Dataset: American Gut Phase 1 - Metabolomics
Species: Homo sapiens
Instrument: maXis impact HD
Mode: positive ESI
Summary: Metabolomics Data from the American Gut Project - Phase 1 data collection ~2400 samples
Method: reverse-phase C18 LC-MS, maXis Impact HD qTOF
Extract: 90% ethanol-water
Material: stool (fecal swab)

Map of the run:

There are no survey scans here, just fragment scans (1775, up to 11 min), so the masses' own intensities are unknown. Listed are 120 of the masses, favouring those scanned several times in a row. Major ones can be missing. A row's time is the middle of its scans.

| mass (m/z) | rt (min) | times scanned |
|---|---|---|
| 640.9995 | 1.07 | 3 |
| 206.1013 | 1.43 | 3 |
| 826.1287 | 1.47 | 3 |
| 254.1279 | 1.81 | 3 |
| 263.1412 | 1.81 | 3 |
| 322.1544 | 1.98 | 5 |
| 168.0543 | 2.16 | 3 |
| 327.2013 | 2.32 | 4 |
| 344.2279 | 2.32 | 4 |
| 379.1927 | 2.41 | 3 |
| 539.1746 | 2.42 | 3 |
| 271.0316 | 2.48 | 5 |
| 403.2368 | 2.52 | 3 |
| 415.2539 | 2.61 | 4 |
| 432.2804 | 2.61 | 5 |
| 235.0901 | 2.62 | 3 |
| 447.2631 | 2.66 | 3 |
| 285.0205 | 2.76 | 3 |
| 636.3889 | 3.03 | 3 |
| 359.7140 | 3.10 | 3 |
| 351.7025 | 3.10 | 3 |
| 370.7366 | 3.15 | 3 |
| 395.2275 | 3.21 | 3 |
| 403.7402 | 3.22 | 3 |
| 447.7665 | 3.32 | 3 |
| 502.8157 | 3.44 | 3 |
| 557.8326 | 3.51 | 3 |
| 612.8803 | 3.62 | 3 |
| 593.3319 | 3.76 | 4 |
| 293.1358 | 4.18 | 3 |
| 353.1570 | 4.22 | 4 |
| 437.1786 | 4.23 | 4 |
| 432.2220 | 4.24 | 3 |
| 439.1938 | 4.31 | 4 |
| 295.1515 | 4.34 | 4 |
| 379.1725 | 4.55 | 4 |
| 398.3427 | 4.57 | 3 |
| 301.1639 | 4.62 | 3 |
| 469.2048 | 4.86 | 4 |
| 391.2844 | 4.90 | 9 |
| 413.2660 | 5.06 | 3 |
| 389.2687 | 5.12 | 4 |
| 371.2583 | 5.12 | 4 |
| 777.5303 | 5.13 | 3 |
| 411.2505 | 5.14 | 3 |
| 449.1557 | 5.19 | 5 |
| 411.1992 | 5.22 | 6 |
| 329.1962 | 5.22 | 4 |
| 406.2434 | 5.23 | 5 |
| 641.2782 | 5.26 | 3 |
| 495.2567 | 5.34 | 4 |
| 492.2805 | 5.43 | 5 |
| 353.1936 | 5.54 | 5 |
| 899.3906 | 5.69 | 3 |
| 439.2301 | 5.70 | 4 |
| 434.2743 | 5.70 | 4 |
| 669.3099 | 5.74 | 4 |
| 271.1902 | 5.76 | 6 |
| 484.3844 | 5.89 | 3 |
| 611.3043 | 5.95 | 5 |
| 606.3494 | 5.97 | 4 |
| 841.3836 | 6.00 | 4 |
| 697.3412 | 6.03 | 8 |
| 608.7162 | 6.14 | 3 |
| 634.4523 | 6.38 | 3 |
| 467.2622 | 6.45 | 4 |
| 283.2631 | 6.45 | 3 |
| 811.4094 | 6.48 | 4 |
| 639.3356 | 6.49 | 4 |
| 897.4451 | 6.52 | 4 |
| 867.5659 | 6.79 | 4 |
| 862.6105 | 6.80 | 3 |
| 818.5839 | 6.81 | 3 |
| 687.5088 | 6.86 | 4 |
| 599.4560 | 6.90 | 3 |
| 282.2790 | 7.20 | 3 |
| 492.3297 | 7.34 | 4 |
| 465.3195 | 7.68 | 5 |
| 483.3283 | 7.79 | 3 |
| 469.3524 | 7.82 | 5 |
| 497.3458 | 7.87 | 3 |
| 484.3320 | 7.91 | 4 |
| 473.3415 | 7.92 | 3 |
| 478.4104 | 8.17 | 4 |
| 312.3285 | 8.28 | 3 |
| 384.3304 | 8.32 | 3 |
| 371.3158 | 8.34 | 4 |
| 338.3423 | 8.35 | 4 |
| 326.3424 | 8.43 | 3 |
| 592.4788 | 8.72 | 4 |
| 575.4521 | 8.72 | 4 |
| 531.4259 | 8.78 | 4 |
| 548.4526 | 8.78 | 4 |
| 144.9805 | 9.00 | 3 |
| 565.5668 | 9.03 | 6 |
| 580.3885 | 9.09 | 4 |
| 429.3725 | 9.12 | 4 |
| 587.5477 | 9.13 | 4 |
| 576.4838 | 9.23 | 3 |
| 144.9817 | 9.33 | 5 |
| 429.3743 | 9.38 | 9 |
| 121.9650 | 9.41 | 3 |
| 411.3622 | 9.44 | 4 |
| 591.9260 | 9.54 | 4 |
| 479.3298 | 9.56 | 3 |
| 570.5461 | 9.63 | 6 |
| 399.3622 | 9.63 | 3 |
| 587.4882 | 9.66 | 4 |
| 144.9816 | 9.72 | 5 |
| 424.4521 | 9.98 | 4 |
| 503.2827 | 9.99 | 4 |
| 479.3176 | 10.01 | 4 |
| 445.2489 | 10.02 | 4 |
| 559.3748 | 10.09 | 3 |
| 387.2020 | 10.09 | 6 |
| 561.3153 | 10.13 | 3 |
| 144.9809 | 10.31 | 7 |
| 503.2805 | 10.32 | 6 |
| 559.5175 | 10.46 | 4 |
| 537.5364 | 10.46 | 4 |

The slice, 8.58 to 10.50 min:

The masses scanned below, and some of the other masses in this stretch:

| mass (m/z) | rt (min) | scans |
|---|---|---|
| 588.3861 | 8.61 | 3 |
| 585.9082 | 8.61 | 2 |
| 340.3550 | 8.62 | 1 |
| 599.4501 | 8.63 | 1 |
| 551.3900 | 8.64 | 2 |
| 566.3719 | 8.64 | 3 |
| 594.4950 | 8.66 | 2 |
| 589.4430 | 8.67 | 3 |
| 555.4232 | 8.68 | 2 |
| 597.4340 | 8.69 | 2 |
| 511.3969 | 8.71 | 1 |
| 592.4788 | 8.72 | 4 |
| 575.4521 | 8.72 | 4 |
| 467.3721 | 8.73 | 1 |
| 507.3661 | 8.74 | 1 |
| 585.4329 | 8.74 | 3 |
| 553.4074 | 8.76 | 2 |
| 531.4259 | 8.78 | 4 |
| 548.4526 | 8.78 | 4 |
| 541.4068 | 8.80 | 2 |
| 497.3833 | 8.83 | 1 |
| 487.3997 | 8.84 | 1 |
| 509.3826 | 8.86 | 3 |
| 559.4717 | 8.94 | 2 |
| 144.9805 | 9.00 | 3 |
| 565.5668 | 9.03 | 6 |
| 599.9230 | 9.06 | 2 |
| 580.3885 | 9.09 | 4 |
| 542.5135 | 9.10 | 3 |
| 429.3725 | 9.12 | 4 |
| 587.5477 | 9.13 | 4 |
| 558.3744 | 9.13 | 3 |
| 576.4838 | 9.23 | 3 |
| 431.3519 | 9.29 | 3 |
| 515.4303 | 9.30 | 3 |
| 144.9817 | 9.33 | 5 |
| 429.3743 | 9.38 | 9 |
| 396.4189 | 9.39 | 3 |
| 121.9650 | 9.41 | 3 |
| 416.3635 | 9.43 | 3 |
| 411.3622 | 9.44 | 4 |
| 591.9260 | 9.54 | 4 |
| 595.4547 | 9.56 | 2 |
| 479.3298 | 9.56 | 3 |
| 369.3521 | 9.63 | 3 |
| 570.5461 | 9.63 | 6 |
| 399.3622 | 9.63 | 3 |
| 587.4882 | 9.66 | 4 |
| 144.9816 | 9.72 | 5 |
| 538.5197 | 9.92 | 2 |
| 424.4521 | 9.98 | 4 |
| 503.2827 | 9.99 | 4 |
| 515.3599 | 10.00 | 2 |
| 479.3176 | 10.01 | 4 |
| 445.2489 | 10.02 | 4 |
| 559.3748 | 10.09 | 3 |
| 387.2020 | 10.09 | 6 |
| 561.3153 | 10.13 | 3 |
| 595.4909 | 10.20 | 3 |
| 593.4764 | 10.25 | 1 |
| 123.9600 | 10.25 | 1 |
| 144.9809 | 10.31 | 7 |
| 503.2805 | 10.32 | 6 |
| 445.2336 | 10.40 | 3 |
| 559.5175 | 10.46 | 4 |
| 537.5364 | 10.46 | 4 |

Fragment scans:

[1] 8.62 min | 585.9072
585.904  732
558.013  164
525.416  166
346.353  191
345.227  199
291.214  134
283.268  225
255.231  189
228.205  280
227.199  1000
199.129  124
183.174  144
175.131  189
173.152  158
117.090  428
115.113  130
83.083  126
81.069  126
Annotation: Small ions: 81.069 C6H9+.

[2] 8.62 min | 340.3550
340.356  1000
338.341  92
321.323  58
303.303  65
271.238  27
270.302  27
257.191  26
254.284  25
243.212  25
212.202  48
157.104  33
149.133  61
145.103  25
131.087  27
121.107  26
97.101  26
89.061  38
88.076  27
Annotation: Best ion formula, uncertain: C22H46NO+. A better scan would help confirm this.

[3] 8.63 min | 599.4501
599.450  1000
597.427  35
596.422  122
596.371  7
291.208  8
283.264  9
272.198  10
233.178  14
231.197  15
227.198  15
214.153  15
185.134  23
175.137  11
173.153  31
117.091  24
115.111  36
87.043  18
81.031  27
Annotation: Best ion formula, uncertain: C32H64NaO8+. This ion alone may not settle the call.

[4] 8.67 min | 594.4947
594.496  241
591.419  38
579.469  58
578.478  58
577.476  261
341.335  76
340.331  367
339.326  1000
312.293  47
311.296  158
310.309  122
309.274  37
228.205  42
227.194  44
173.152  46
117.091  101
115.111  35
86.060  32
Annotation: Ion C32H68NO8+, likely [M+NH4]+ of C32H64O8; structure open.

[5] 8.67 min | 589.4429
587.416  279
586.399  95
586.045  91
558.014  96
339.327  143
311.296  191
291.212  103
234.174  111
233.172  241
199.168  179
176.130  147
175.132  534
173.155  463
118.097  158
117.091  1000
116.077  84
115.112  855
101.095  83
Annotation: Best ion formula, uncertain: C36H61O6+. A better scan would help confirm this. Confidence 0.83.
Peak assignments:
- 115.112 C7H15O+
- 117.091 C6H13O2+
- 175.132 C9H19O3+
- 199.168 C12H23O2+
- 311.296 C20H39O2+
- 339.327 C22H43O2+

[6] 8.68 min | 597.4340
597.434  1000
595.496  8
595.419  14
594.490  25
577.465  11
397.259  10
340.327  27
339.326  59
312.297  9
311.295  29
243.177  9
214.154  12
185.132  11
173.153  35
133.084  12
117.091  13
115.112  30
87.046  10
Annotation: Best ion formula, uncertain: C32H62NaO8+. This ion alone may not settle the call. Confidence 0.68.
Peak assignments:
- 115.112 C7H15O+
- 117.091 C6H13O2+
- 173.153 C10H21O2+
- 185.132 C14H17+
- 311.295 C20H39O2+
- 339.326 C22H43O2+
- 597.434 precursor

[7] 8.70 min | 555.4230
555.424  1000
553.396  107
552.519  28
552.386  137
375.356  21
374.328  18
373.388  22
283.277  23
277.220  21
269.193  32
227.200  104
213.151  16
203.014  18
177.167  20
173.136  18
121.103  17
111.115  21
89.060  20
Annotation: Composition C30H60NaO7+; not identified further. A better scan would help confirm this.

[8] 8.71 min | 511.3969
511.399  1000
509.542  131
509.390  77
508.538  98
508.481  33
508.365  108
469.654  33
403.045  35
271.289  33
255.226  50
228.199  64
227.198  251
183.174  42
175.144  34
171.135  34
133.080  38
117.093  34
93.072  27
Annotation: Best ion formula, uncertain: C28H56NaO6+. A better scan would help confirm this.

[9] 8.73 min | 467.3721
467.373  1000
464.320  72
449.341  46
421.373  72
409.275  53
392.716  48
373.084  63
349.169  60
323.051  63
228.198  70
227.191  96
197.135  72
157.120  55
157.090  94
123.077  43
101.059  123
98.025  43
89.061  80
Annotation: Best ion formula, uncertain: C26H52NaO5+. This ion alone may not settle the call.

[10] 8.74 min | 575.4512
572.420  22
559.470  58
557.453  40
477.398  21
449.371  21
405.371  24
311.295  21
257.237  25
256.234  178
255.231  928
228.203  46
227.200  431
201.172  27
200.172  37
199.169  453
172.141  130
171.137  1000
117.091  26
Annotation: Best ion formula, uncertain: C32H63O8+. Confidence 0.64.
Chance of each structure for C32H62O8 [M+H]+:
- CCCCCCCCCCCCCC(=O)OCCOCCOCCOCCOCCOC(=O)CCCCCCC (in silico) 0.16
- other 0.84
Peak assignments:
- 171.137 C10H19O2+
- 199.169 C12H23O2+
- 227.200 C14H27O2+
- 255.231 C16H31O2+

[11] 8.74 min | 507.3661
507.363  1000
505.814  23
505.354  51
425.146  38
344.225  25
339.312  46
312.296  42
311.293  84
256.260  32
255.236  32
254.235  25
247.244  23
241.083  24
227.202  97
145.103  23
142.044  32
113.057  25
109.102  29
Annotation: Small ions: 109.102 C8H13+.

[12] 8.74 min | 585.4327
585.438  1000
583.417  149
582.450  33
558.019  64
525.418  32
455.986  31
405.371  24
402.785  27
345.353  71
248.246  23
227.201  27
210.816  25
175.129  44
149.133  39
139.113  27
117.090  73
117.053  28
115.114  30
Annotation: Losses from the precursor: C6H12O6 to 405.371. Small ions: 149.133 C11H17+, 117.053 C5H9O3+.

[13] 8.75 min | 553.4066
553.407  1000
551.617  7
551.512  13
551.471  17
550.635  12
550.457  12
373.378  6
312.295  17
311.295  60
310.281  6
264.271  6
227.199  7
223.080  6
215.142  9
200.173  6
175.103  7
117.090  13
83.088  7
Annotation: Best ion formula, uncertain: C30H58NaO7+. A better scan would help confirm this.

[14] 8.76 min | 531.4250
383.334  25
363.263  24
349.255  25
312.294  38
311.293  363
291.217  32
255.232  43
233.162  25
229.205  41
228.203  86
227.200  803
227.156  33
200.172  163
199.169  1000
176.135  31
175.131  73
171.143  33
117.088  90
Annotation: Best ion formula, uncertain: C30H59O7+. A better scan would help confirm this. Confidence 0.89.
Peak assignments:
- 175.131 C9H19O3+
- 199.169 C12H23O2+
- 227.200 C14H27O2+
- 255.232 C16H31O2+
- 311.293 C20H39O2+

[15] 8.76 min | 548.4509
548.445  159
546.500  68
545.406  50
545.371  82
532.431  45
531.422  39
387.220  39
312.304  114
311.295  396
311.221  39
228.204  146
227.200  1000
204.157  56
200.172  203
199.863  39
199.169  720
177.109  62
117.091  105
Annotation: Composition C30H62NO7+; not identified further. A better scan would help confirm this. Confidence 0.91.
Peak assignments:
- 117.091 C6H13O2+
- 199.169 C12H23O2+
- 227.200 C14H27O2+
- 311.295 C20H39O2+
- 548.445 precursor

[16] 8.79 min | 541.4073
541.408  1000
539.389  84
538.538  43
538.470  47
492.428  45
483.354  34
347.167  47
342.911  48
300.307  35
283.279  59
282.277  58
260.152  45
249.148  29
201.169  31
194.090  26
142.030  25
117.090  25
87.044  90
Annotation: Small ions: 87.044 C4H7O2+.

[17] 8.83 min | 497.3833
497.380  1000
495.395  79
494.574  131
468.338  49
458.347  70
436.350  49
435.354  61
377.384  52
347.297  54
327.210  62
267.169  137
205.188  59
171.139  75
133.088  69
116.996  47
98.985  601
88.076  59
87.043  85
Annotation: Small ions: 88.076 C4H10NO+, 87.043 C4H7O2+.

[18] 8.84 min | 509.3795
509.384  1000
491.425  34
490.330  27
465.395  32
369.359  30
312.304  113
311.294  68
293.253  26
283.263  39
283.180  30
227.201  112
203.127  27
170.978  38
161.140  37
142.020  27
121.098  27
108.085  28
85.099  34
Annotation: Small ions: 161.140 C6H17N4O+.

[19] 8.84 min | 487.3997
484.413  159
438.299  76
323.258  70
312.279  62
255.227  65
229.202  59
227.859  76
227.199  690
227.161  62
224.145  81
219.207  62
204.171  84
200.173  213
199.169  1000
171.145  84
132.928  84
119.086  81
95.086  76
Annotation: Best ion formula, uncertain: C28H55O6+. Confidence 0.67.
Peak assignments:
- 95.086 C7H11+
- 199.169 C12H23O2+
- 227.199 C14H27O2+

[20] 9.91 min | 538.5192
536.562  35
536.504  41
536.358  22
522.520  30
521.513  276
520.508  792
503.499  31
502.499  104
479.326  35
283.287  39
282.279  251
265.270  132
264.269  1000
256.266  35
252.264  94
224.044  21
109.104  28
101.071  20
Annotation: The fragments point to ceramide: Cer 18:1;O2/16:0, C34H67NO3, [M+H]+.
Peak assignments:
- 264.269 C18H34N+
- 282.279 C18H36NO+
- 502.499 C34H64NO+ (loss of 2 H2O)
- 520.508 C34H66NO2+ (loss of H2O)

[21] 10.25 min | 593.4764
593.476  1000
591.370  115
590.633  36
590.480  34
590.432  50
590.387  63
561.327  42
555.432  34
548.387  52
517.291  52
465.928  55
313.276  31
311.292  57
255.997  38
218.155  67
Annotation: Best ion formula, uncertain: C36H65O6+. A better scan would help confirm this.

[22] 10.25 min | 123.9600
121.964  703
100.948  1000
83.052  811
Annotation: Reads as inorganic or metal-containing ion. A better scan would help confirm this. Confidence 0.75.

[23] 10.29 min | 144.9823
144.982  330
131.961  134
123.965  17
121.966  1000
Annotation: Reads as inorganic or metal-containing ion. Confidence 0.80.

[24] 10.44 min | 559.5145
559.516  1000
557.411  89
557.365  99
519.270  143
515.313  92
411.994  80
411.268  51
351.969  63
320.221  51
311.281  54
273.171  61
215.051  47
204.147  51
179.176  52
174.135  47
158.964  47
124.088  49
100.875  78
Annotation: Best ion formula, uncertain: C34H68N2NaO2+. This ion alone may not settle the call.

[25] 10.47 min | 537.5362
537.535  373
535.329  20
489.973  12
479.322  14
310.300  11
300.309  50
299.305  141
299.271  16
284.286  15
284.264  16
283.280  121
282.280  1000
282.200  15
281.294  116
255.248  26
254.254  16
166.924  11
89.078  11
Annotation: Ion C34H69N2O2+, likely [M+H]+ of C34H68N2O2; structure open. A better scan would help confirm this. Confidence 0.93.
Chance of each structure for C34H68N2O2 [M+H]+:
- N-[2-(hexadecanoylamino)ethyl]hexadecanamide, CCCCCCCCCCCCCCCC(=O)NCCNC(=O)CCCCCCCCCCCCCCC 0.45
- other 0.55
Peak assignments:
- 281.294 C18H37N2+
- 282.280 C18H36NO+
- 299.305 C18H39N2O+
- 537.535 precursor

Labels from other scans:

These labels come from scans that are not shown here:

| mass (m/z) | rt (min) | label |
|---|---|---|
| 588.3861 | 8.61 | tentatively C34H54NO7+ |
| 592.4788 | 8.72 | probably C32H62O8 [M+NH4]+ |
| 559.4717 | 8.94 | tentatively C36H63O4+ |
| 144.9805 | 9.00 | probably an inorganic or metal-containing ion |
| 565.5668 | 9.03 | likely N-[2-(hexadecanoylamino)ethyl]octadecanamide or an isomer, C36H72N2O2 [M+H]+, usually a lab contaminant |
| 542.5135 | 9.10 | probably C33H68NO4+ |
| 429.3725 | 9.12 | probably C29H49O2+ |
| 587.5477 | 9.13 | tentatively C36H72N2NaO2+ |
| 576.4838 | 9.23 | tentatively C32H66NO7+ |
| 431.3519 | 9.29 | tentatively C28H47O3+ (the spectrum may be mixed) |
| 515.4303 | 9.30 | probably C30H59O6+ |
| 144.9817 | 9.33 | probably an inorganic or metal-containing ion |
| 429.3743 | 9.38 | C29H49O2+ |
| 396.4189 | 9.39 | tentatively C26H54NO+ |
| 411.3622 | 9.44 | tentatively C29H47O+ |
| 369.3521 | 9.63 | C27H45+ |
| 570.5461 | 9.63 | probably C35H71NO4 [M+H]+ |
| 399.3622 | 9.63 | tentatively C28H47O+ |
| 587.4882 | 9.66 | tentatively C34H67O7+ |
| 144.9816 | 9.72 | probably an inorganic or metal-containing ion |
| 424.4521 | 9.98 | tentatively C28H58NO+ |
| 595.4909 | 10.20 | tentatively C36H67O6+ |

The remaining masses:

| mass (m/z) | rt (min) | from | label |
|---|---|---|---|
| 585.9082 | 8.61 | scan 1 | unknown |
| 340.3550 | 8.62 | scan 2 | tentatively C22H46NO+ |
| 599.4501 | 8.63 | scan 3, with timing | probably [M+Na]+ of the molecule that gives 594.4950 (C32H64O8) |
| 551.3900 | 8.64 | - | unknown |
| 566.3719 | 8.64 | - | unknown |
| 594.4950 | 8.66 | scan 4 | probably C32H64O8 [M+NH4]+ |
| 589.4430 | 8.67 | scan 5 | tentatively C36H61O6+ |
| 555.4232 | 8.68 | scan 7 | probably C30H60NaO7+ |
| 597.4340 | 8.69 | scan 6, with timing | probably [M+Na]+ of the molecule that gives 592.4788 (C32H62O8) |
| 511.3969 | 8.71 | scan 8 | tentatively C28H56NaO6+ |
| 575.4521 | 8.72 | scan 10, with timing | probably [M+H]+ of the molecule that gives 592.4788 (C32H62O8) |
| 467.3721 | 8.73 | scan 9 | tentatively C26H52NaO5+ |
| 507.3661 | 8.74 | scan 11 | unknown |
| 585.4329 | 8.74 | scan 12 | unknown |
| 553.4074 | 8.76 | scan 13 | tentatively C30H58NaO7+ |
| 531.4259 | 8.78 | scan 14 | tentatively C30H59O7+ |
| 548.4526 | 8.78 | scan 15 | probably C30H62NO7+ |
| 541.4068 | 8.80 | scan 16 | unknown |
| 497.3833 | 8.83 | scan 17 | unknown |
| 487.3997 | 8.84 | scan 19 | tentatively C28H55O6+ |
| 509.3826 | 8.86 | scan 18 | unknown |
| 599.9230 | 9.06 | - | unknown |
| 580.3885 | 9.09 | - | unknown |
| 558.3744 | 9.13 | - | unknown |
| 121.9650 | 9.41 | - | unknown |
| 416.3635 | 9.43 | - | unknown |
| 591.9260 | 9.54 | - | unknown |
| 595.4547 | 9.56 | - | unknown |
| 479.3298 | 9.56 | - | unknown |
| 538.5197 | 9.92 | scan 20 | Cer 18:1;O2/16:0, C34H67NO3 [M+H]+ |
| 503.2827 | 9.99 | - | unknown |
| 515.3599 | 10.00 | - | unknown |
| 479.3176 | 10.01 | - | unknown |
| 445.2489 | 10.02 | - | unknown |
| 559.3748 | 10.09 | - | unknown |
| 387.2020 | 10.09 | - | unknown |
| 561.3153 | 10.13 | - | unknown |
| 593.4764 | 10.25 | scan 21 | tentatively C36H65O6+ |
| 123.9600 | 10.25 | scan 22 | probably an inorganic or metal-containing ion |
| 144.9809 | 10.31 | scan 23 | probably an inorganic or metal-containing ion |
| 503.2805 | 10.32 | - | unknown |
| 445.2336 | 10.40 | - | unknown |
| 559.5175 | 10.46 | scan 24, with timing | probably [M+Na]+ of the molecule that gives 537.5364 (C34H68N2O2) |
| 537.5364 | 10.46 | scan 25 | probably C34H68N2O2 [M+H]+ |

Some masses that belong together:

- At 8.66 min, 2 masses probably come from one molecule, C32H64O8: 594.4950 [M+NH4]+ and 599.4501 [M+Na]+.
- At 8.72 min, 3 masses probably come from one molecule, C32H62O8: 592.4788 [M+NH4]+, 575.4521 [M+H]+ and 597.4340 [M+Na]+.
- At 10.46 min, 2 masses probably come from one molecule, C34H68N2O2: 537.5364 [M+H]+ and 559.5175 [M+Na]+.